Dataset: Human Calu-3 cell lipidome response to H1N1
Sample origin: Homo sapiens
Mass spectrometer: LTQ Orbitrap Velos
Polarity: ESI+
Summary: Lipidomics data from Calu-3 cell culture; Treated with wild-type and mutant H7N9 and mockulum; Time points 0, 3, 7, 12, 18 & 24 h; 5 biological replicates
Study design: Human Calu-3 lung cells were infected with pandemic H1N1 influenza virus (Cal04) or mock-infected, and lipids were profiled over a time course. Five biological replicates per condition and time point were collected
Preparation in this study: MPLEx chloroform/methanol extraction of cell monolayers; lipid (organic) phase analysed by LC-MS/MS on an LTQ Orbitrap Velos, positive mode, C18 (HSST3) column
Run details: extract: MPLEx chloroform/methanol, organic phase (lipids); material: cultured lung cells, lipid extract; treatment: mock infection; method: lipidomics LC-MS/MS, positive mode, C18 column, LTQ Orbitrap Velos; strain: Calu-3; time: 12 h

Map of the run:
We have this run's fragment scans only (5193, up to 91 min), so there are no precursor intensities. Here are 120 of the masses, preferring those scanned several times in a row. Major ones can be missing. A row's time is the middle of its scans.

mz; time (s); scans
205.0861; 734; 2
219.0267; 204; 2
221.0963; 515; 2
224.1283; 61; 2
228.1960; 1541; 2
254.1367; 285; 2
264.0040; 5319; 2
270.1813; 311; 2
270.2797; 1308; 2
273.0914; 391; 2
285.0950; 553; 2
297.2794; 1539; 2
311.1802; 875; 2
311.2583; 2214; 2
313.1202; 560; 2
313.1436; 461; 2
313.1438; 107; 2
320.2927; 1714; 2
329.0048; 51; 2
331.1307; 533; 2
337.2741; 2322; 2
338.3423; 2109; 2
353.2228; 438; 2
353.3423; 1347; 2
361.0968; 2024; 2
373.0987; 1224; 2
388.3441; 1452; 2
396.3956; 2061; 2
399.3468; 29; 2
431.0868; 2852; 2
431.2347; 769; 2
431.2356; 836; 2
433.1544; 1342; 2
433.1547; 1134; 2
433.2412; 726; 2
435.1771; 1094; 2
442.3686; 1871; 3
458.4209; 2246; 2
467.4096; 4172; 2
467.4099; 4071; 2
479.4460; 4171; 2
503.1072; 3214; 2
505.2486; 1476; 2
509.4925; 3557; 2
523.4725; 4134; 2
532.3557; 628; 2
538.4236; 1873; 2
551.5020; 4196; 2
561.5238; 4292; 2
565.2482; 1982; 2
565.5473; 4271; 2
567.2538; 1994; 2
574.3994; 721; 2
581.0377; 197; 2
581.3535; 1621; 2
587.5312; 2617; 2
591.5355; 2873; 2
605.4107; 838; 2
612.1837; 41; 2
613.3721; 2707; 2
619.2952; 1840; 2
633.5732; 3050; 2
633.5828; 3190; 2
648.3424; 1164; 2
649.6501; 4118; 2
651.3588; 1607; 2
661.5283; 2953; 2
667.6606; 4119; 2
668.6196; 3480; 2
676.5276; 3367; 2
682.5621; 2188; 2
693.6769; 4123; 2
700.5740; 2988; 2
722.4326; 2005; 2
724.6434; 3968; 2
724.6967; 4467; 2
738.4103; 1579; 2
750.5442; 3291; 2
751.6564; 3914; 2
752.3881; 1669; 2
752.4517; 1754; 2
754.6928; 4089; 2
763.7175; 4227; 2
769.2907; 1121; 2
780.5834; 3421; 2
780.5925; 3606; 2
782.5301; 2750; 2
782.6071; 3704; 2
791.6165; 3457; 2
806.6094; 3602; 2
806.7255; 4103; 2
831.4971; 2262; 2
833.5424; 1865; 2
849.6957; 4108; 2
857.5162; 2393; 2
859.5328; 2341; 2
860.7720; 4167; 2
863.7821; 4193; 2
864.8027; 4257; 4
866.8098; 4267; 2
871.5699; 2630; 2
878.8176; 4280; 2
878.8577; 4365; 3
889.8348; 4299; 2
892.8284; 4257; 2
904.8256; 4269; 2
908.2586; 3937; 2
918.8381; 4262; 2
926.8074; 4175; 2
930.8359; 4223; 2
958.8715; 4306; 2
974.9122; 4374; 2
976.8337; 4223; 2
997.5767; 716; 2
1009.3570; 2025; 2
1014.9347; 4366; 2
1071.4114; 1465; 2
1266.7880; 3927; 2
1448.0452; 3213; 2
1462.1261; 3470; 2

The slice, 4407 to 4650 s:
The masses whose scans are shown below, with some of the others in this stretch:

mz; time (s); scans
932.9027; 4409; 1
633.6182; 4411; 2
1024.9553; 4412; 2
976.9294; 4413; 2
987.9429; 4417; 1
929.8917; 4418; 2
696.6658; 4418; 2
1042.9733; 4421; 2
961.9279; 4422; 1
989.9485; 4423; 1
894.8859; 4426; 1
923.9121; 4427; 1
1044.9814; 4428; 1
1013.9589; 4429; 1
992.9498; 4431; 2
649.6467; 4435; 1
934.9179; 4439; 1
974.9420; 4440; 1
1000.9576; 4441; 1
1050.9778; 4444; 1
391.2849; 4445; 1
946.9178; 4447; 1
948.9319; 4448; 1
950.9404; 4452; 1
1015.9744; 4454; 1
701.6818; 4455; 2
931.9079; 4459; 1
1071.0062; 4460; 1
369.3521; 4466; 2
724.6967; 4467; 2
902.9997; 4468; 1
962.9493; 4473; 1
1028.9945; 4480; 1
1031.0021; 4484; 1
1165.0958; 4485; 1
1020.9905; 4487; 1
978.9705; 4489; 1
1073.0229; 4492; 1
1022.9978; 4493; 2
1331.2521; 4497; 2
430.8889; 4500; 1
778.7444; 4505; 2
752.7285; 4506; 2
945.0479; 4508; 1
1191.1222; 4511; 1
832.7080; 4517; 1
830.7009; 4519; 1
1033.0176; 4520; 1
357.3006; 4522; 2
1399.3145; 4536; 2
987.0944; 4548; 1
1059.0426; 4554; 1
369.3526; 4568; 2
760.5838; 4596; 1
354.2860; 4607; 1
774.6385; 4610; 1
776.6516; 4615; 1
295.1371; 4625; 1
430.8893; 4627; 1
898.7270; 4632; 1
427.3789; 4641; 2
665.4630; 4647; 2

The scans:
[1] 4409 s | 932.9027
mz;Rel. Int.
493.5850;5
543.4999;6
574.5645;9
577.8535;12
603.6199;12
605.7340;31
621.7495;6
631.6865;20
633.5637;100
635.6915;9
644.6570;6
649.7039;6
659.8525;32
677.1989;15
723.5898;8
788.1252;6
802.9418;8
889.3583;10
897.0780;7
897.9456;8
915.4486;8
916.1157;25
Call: Ion formula probably C60H118NO5+. This scan alone may not settle the call.

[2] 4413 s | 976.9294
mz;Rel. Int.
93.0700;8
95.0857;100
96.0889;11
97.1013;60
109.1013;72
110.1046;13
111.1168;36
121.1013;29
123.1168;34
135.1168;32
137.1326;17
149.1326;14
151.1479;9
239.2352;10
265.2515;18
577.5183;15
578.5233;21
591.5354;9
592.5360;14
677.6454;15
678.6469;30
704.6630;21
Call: Ion C62H122NO6+, likely [M+NH4]+ of C62H118O6; structure open. This scan alone may not settle the call. Estimated probability 0.83.
Peaks: 93.0700 C7H9+; 95.0857 C7H11+; 97.1013 C7H13+; 109.1013 C8H13+; 111.1168 C8H15+; 121.1013 C9H13+; 123.1168 C9H15+; 135.1168 C10H15+; 137.1326 C10H17+; 149.1326 C11H17+; 151.1479 C11H19+; 265.2515 C18H33O+; 577.5183 C37H69O4+; 591.5354 C38H71O4+; 677.6454 C44H85O4+

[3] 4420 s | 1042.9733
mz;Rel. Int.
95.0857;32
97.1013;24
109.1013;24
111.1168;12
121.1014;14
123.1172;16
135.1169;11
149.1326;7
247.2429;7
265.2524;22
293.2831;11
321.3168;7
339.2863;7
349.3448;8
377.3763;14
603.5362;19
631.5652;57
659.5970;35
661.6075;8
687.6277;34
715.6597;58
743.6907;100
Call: Ion formula probably C67H128NO6+.
Peaks: 95.0857 C7H11+; 97.1013 C7H13+; 109.1013 C8H13+; 111.1168 C8H15+; 121.1014 C9H13+; 123.1172 C9H15+; 135.1169 C10H15+; 149.1326 C11H17+; 247.2429 C18H31+; 265.2524 C18H33O+; 293.2831 C20H37O+; 321.3168 C22H41O+; 377.3763 C26H49O+; 603.5362 C39H71O4+; 631.5652 C41H75O4+; 659.5970 C43H79O4+; 687.6277 C45H83O4+; 715.6597 C47H87O4+; 743.6907 C49H91O4+

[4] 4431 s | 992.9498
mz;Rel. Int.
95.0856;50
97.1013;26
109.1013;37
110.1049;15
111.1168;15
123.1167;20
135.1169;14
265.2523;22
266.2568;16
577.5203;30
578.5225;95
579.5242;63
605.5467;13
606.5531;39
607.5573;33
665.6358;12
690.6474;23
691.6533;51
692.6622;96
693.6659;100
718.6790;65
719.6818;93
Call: Small ions: 135.1169 C10H15+, 123.1167 C9H15+, 111.1168 C8H15+, 109.1013 C8H13+, 97.1013 C7H13+, 95.0856 C7H11+.

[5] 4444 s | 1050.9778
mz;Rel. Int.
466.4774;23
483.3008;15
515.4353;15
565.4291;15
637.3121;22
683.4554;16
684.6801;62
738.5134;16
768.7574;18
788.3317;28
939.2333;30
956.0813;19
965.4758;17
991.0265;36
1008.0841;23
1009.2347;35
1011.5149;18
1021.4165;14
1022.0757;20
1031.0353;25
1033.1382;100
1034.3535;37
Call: Ion formula probably C69H128NO5+. This ion alone may not settle the call.

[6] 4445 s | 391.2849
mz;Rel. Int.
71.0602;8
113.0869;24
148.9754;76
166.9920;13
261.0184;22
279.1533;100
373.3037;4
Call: Ion formula probably C24H39O4+. Some main peaks are unassigned, so the spectrum may be mixed.

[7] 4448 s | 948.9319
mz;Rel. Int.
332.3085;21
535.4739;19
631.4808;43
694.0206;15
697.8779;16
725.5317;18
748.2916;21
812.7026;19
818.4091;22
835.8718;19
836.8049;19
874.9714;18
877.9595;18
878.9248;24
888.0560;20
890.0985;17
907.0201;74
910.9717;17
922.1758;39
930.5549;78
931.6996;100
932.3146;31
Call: Ion formula probably C61H122NO5+. This scan alone may not settle the call.

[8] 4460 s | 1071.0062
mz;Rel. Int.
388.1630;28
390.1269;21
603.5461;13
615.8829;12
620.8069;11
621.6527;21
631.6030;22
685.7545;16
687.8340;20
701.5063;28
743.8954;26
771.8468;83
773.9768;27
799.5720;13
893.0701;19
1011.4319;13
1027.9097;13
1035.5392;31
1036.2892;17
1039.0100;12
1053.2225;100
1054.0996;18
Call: Ion formula probably C69H132NO6+.

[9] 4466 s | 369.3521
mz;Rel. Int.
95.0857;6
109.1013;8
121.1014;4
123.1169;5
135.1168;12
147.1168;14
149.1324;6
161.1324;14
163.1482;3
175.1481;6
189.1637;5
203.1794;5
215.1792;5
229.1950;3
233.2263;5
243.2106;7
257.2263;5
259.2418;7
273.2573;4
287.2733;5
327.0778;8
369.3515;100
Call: Ion formula C27H45+; adduct and structure open. Estimated probability 1.00. Likely class: Steroids and steroid derivatives.
Peaks: 95.0857 C7H11+; 109.1013 C8H13+; 121.1014 C9H13+; 123.1169 C9H15+; 135.1168 C10H15+; 147.1168 C11H15+; 149.1324 C11H17+; 161.1324 C12H17+; 163.1482 C12H19+; 175.1481 C13H19+; 189.1637 C14H21+; 203.1794 C15H23+; 215.1792 C16H23+; 229.1950 C17H25+; 233.2263 C17H29+; 243.2106 C18H27+; 257.2263 C19H29+; 259.2418 C19H31+; 273.2573 C20H33+ (C7H12 lost); 287.2733 C21H35+ (C6H10 lost); 369.3515 C27H45+ (precursor)

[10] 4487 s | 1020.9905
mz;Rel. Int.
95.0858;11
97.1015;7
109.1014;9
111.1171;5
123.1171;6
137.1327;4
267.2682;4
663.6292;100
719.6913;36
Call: triacylglycerol; TG 62:0; C65H126O6; [M+NH4]+.
Peaks: 95.0858 C7H11+; 97.1015 C7H13+; 109.1014 C8H13+; 111.1171 C8H15+; 123.1171 C9H15+; 267.2682 C18H35O+; 663.6292 C43H83O4+; 719.6913 C47H91O4+

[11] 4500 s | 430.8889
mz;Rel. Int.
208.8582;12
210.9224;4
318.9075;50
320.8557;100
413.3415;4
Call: Likely inorganic or metal-containing ion. Estimated probability 0.65.

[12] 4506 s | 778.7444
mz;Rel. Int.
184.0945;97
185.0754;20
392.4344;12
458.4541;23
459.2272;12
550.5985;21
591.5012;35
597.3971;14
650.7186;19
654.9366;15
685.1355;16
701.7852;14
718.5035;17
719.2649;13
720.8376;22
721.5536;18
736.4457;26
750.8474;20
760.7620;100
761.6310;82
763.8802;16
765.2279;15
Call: Ion formula probably C53H96NO2+.

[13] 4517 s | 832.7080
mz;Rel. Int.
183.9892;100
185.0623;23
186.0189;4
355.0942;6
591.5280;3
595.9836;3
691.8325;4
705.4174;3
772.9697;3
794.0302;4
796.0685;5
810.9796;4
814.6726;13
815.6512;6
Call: Ion formula probably C48H97NO7P+. What was isolated is the M+2 isotope of that ion.

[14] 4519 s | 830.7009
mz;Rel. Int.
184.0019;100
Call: Ion formula probably C48H97NO7P+. This scan alone may not settle the call.

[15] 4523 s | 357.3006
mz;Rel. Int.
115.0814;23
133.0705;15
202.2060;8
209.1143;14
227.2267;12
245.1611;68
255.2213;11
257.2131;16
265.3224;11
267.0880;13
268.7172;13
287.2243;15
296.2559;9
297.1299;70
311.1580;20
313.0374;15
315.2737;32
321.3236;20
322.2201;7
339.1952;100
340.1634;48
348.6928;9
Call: Ion formula probably C21H41O4+. This scan alone may not settle the call. Some main peaks are unassigned, so the spectrum may be mixed.

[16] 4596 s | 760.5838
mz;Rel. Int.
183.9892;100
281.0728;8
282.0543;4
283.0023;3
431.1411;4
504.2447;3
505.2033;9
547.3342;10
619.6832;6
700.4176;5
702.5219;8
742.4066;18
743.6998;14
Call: Ion formula probably C42H83NO8P+. This scan alone may not settle the call.

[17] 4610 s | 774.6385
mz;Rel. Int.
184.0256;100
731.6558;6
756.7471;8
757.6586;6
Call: Ion formula C44H89NO7P+; adduct and structure open. This scan alone may not settle the call.

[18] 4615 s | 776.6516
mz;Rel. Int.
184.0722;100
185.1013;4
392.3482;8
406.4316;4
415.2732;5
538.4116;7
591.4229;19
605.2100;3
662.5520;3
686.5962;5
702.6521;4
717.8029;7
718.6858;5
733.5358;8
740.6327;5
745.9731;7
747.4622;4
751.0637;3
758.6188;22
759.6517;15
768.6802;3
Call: Level 3: PC O-36:0 | C44H90NO7P | [M+H]+.
Peaks: 702.6521 C42H89NO4P+ (C2H2O3 lost); 740.6327 C44H87NO5P+ (2 H2O lost)

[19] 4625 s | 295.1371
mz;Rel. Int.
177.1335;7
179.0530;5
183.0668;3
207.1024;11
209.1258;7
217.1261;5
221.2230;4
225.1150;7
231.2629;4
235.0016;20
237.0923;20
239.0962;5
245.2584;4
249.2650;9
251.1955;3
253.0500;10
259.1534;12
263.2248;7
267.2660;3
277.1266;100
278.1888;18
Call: Precursor loses H2O to 277.1266. Ranked ion formulas (unconfirmed): C16H23O3S+, score 0.17.

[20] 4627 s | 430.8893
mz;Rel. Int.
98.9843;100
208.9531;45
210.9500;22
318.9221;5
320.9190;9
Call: Likely inorganic or metal-containing ion. Estimated probability 0.80.

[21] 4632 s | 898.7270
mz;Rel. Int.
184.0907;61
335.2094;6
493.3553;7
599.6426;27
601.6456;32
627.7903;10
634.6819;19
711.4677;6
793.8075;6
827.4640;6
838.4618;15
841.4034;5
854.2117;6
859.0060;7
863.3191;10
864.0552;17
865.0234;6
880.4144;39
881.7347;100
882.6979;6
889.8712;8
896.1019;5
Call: Ion formula probably C52H101NO8P+. This scan alone may not settle the call.

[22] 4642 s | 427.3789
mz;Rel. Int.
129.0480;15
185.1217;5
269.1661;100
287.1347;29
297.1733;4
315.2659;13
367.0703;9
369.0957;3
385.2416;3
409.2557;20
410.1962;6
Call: Ion formula C26H51O4+; adduct and structure open. This scan alone may not settle the call. Some main peaks are unassigned, so the spectrum may be mixed.

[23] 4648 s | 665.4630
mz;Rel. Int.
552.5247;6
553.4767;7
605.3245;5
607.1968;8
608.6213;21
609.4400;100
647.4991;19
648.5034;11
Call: Ion formula probably C42H64O4P+. What was isolated is the M+2 isotope of that ion.

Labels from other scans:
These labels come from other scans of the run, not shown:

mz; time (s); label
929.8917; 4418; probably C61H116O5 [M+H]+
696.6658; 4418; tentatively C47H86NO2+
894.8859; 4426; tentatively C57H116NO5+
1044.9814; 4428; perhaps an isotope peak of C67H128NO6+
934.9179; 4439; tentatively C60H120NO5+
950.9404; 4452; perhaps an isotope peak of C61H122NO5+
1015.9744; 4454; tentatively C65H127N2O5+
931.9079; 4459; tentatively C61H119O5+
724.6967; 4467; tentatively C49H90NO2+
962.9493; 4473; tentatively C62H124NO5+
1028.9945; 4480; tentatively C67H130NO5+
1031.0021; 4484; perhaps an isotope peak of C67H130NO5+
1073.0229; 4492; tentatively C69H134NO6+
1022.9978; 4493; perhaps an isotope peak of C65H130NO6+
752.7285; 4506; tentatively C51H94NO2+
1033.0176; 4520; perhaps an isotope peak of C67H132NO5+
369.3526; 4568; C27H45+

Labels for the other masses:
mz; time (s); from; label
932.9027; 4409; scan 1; tentatively C60H118NO5+
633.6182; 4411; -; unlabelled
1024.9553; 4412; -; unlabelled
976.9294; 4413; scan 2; probably C62H118O6 [M+NH4]+
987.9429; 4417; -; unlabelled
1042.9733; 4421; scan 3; tentatively C67H128NO6+
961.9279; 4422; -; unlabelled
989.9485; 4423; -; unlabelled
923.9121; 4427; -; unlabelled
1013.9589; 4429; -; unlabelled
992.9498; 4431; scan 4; unlabelled
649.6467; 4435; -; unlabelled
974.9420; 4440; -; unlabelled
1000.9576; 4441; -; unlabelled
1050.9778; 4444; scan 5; tentatively C69H128NO5+
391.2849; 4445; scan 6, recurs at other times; tentatively C24H39O4+ (the spectrum may be mixed) (perhaps background, or a peak's tail)
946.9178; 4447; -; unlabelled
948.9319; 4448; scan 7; tentatively C61H122NO5+
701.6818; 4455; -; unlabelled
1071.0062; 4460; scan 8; tentatively C69H132NO6+
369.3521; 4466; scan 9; C27H45+
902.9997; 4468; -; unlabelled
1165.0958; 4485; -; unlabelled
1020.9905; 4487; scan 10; TG 62:0, C65H126O6 [M+NH4]+
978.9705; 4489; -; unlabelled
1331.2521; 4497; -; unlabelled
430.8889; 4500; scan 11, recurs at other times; probably an inorganic or metal-containing ion (perhaps background, or a peak's tail)
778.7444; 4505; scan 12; tentatively C53H96NO2+
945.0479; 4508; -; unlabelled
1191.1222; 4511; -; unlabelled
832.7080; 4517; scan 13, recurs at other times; perhaps an isotope peak of C48H97NO7P+ (perhaps background, or a peak's tail)
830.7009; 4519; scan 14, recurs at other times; tentatively C48H97NO7P+ (perhaps background, or a peak's tail)
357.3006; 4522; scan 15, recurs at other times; tentatively C21H41O4+ (the spectrum may be mixed) (perhaps background, or a peak's tail)
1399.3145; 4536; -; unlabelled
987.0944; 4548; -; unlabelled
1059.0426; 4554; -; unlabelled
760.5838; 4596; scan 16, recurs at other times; tentatively C42H83NO8P+ (perhaps background, or a peak's tail)
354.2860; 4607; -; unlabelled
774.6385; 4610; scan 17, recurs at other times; probably C44H89NO7P+ (perhaps background, or a peak's tail)
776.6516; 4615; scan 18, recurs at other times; PC O-36:0, C44H90NO7P [M+H]+ (perhaps background, or a peak's tail)
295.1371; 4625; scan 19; unlabelled
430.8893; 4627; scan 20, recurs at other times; probably an inorganic or metal-containing ion (perhaps background, or a peak's tail)
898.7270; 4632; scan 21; tentatively C52H101NO8P+
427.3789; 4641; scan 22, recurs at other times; probably C26H51O4+ (the spectrum may be mixed) (perhaps background, or a peak's tail)
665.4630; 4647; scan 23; perhaps an isotope peak of C42H64O4P+